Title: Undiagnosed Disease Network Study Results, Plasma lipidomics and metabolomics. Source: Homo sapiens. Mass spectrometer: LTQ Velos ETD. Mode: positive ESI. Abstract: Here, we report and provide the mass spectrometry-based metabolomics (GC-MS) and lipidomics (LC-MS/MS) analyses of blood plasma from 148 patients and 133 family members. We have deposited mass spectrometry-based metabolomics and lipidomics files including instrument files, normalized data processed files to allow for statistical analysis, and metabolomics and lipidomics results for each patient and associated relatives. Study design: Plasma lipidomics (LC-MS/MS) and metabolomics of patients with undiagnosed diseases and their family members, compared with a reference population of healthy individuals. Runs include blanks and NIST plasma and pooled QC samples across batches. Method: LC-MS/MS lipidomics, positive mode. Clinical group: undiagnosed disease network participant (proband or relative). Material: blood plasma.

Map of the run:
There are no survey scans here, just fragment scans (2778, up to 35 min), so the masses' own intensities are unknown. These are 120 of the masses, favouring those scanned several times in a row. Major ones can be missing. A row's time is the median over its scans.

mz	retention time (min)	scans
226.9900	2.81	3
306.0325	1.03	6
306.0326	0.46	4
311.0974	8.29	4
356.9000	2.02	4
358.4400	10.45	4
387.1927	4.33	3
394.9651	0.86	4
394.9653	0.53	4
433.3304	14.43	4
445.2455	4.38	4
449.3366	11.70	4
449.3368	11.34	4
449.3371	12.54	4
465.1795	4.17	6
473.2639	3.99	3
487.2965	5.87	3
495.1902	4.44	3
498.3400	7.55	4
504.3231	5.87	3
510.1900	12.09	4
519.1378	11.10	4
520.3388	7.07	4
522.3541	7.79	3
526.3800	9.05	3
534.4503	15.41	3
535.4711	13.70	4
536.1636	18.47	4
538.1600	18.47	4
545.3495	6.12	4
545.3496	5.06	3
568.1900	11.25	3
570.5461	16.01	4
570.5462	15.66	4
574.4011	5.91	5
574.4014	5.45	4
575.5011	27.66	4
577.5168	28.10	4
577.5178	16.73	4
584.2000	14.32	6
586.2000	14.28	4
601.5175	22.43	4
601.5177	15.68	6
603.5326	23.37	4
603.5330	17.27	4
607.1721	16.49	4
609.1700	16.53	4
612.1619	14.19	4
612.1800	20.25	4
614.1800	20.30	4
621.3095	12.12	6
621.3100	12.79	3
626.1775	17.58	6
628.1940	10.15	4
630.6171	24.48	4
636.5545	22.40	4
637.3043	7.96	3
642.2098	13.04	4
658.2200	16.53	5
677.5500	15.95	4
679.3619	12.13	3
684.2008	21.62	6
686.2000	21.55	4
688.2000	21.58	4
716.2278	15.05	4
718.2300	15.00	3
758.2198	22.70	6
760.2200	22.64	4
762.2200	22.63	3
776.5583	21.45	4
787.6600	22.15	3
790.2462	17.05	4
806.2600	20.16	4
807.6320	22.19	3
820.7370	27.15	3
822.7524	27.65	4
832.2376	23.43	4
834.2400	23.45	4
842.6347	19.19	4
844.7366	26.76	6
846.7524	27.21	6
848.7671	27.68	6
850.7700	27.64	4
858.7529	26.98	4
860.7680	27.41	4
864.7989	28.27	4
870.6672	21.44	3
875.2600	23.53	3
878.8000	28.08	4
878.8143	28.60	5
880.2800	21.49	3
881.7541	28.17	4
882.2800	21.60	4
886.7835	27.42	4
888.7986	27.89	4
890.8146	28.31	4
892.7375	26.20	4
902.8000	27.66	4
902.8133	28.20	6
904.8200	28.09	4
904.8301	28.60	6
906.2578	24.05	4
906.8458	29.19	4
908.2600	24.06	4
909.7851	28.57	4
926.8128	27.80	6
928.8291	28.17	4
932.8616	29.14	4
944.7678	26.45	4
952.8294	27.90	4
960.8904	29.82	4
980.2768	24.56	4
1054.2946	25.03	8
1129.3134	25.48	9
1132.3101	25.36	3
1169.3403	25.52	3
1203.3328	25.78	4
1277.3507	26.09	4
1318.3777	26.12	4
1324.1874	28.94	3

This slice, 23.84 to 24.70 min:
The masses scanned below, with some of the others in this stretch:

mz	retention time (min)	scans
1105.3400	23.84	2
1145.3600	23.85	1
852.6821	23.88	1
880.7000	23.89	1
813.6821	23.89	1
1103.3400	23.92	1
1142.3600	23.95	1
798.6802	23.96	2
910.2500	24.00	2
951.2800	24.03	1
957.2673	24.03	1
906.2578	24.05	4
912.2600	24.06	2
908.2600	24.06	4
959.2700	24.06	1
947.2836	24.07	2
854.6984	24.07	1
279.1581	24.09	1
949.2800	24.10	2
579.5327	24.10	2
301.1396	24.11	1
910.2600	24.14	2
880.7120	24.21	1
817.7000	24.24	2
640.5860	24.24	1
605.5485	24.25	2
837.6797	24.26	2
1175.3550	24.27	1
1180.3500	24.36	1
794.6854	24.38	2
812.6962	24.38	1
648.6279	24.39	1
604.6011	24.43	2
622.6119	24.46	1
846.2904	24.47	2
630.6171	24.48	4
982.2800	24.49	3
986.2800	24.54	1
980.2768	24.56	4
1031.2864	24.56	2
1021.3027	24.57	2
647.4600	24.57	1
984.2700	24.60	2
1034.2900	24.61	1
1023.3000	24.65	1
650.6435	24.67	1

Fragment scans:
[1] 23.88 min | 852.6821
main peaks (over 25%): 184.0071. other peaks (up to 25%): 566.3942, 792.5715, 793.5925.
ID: Tentative composition C50H95NO7P+. A better scan would help confirm this. (p = 0.79)

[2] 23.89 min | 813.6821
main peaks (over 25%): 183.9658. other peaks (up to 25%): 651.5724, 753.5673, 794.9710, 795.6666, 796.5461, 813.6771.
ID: Tentative composition C47H94N2O6P+. A better scan would help confirm this.

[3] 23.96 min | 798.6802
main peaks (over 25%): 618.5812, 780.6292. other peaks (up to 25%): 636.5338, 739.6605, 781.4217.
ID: Ion formula C47H92NO8+; adduct and structure open. A better scan would help confirm this.

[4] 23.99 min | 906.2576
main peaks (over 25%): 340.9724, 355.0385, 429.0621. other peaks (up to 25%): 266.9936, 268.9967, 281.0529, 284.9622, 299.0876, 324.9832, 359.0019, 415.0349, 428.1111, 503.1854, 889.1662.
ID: Likely siloxane background ion. A better scan would help confirm this. (p = 0.93)

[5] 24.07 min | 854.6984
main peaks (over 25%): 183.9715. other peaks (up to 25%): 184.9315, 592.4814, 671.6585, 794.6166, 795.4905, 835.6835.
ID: Tentative composition C50H97NO7P+. A better scan would help confirm this. Much of the strong signal is not assigned to this ion.

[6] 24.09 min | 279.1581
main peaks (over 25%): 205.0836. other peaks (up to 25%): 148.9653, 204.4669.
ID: Tentative composition C16H23O4+. Much of the strong signal is not assigned to this ion.

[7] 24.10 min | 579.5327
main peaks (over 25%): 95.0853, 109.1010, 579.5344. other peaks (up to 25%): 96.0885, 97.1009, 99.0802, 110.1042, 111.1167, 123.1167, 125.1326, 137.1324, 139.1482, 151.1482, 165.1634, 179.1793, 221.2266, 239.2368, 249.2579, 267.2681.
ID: Ion formula C37H71O4+; adduct and structure open. (p = 1.00).
Peak assignments: 95.0853: C7H11+; 97.1009: C7H13+; 109.1010: C8H13+; 111.1167: C8H15+; 123.1167: C9H15+; 125.1326: C9H17+; 137.1324: C10H17+; 151.1482: C11H19+; 165.1634: C12H21+; 221.2266: C16H29+; 239.2368: C16H31O+; 249.2579: C18H33+; 267.2681: C18H35O+; 579.5344: precursor

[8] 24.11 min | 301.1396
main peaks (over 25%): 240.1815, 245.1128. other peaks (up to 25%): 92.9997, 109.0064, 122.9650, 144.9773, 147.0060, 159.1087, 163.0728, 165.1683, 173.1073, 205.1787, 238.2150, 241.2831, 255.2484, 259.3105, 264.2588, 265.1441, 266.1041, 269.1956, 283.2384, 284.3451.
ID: Ion formula C16H22NaO4+; adduct and structure open. Another ion of the same compound would help confirm this.

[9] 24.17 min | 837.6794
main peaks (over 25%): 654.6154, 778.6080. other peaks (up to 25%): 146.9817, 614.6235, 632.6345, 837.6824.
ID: Likely the lipid SM 42:1;O2 (C47H95N2O6P, [M+Na]+). (p = 0.83).
Peak assignments: 146.9817: C2H5NaO4P+; 778.6080: C44H86NNaO6P+; 837.6824: precursor

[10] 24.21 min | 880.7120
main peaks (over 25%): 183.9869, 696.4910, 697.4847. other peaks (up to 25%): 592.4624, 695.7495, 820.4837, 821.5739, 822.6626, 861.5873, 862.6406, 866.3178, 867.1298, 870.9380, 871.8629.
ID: Tentative composition C52H99NO7P+.

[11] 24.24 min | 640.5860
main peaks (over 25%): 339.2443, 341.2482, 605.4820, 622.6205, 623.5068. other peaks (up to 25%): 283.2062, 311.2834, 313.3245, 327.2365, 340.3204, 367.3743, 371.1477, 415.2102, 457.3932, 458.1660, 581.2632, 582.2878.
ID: Tentative composition C39H78NO5+. Much of the strong signal is not assigned to this ion.

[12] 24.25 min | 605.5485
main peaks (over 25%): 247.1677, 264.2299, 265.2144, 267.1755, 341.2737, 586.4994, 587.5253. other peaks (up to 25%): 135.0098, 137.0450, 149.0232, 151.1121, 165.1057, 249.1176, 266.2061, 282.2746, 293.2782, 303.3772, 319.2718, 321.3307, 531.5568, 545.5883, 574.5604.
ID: Ion formula C39H73O4+; adduct and structure open. A better scan would help confirm this.

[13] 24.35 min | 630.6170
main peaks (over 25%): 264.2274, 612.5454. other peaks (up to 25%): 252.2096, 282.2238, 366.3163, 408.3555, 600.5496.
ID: Tentative composition C42H80NO2+. A better scan would help confirm this. Much of the strong signal is not assigned to this ion.

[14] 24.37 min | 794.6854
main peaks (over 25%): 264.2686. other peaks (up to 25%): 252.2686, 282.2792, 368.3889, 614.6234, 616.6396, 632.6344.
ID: Likely formula C48H93NO8 ([M+H-H2O]+, ion C48H92NO7+). (p = 0.99).
Peak assignments: 252.2686: C17H34N+; 264.2686: C18H34N+; 282.2792: C18H36NO+; 616.6396: C42H82NO+

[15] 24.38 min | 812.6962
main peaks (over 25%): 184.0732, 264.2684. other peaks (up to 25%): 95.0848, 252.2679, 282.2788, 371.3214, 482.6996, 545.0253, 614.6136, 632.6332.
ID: hexosylceramide; HexCer 18:1;O2/24:0; C48H93NO8; [M+H]+. Double-bond positions are not determined.
Peak assignments: 252.2679: C17H34N+; 264.2684: C18H34N+; 282.2788: C18H36NO+; 632.6332: C42H82NO2+

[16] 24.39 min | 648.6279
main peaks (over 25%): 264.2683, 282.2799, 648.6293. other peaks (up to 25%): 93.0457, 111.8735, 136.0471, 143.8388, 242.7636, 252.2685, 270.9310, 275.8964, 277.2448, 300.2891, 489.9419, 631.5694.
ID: Fragments are those of a ceramide. Mass fits Cer 18:1;O2/24:1, C42H81NO3, as [M+H]+.
Peak assignments: 252.2685: C17H34N+; 264.2683: C18H34N+; 282.2799: C18H36NO+; 300.2891: C18H38NO2+; 648.6293: precursor

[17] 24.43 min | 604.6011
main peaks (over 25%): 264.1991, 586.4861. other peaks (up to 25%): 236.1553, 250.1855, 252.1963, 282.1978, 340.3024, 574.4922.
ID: Ion formula C40H78NO2+; adduct and structure open. A better scan would help confirm this. Much of the strong signal is not assigned to this ion.

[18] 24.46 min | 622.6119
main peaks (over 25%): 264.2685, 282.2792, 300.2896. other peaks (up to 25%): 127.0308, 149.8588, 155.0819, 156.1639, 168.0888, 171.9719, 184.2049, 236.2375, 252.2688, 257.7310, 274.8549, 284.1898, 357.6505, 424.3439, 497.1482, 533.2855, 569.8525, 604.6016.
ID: The fragments point to ceramide: Cer 18:1;O2/22:0, C40H79NO3, [M+H]+.
Peak assignments: 184.2049: C12H26N+; 236.2375: C16H30N+; 252.2688: C17H34N+; 264.2685: C18H34N+; 282.2792: C18H36NO+; 300.2896: C18H38NO2+; 604.6016: C40H78NO2+

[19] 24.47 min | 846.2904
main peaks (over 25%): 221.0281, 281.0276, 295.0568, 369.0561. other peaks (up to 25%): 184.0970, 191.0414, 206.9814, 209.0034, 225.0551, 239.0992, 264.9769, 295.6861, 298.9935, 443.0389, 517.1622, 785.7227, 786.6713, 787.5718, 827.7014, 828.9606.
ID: Likely siloxane background ion. A better scan would help confirm this. (p = 0.93)

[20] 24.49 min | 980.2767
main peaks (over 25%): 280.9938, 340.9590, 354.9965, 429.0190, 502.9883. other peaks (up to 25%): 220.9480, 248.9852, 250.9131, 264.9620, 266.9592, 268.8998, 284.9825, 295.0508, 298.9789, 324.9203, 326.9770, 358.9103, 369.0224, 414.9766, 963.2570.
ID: Likely siloxane background ion. A better scan would help confirm this. (p = 0.93)

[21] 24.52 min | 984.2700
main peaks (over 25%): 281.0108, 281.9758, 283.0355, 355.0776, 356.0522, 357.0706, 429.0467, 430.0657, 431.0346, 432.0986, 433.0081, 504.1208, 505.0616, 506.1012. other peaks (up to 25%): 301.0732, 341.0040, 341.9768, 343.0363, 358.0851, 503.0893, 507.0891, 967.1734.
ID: Likely siloxane background ion. A better scan would help confirm this. (p = 0.89)

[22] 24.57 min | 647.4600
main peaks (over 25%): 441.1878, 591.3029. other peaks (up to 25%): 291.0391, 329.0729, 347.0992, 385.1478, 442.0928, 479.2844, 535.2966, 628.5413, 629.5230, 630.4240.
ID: Ion formula C42H64O3P+; adduct and structure open. A better scan would help confirm this. Much of the strong signal is not assigned to this ion.

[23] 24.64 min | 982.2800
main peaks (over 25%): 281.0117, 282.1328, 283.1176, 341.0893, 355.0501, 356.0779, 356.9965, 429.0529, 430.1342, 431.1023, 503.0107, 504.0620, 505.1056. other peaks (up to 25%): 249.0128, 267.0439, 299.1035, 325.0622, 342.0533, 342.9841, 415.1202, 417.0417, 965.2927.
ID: Tentative composition C43H52NO25+. (p = 0.56).
Peak assignments: 282.1328: C14H20NO5+; 283.1176: C14H19O6+; 341.0893: C18H15NO6+•; 355.0501: C11H15O13+; 356.0779: C18H14NO7+; 356.9965: C12H7NO12+•; 415.1202: C28H17NO3+•; 430.1342: C18H24NO11+; 431.1023: C14H23O15+; 503.0107: C21H11O15+; 504.0620: C18H18NO16+

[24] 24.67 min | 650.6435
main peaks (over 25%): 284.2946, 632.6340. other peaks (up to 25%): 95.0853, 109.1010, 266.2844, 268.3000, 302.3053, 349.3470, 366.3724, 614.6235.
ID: Tentatively the lipid Cer 42:1;O2 (C42H83NO3, [M+H]+). (p = 0.67).
Peak assignments: 266.2844: C18H36N+; 268.3000: C18H38N+; 284.2946: C18H38NO+; 302.3053: C18H40NO2+; 614.6235: C42H80NO+; 632.6340: C42H82NO2+

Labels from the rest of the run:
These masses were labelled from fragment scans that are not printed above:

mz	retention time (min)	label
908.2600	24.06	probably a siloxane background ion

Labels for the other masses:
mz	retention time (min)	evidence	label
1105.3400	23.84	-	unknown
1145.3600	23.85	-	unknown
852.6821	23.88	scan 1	tentatively C50H95NO7P+
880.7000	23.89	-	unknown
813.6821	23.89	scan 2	tentatively C47H94N2O6P+
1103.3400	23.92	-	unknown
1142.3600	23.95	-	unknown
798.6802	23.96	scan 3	probably C47H92NO8+
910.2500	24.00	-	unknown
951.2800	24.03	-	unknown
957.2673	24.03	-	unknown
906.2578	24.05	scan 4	probably a siloxane background ion
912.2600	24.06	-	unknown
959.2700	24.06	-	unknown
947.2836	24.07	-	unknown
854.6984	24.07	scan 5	tentatively C50H97NO7P+ (the spectrum may be mixed)
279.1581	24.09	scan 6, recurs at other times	tentatively C16H23O4+ (the spectrum may be mixed) (perhaps background, or a peak's tail)
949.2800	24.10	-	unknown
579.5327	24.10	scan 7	C37H71O4+
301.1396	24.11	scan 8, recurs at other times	probably C16H22NaO4+ (perhaps background, or a peak's tail)
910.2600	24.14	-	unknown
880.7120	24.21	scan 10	tentatively C52H99NO7P+
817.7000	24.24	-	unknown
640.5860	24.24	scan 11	tentatively C39H78NO5+ (the spectrum may be mixed)
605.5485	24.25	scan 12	probably C39H73O4+
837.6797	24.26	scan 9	likely SM 42:1;O2, C47H95N2O6P [M+Na]+
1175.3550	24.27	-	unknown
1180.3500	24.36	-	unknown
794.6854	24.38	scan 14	probably C48H93NO8 [M+H-H2O]+
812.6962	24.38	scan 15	HexCer 18:1;O2/24:0, C48H93NO8 [M+H]+
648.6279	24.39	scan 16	Cer 18:1;O2/24:1, C42H81NO3 [M+H]+
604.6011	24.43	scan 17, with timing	probably [M+H-H2O]+ of the molecule that gives 622.6119 (Cer 18:1;O2/22:0)
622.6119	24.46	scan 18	Cer 18:1;O2/22:0, C40H79NO3 [M+H]+
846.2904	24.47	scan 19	probably a siloxane background ion
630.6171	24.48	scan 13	tentatively C42H80NO2+ (the spectrum may be mixed)
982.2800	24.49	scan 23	tentatively C43H52NO25+
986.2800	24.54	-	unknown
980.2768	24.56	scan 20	probably a siloxane background ion
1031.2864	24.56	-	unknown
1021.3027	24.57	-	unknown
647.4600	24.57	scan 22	probably C42H64O3P+ (the spectrum may be mixed)
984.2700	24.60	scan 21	probably a siloxane background ion
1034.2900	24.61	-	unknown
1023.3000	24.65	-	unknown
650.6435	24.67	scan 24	tentatively Cer 42:1;O2, C42H83NO3 [M+H]+

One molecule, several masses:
- At 24.46 min, 2 masses probably come from one molecule, Cer 18:1;O2/22:0 (C40H79NO3): 622.6119 [M+H]+ and 604.6011 [M+H-H2O]+.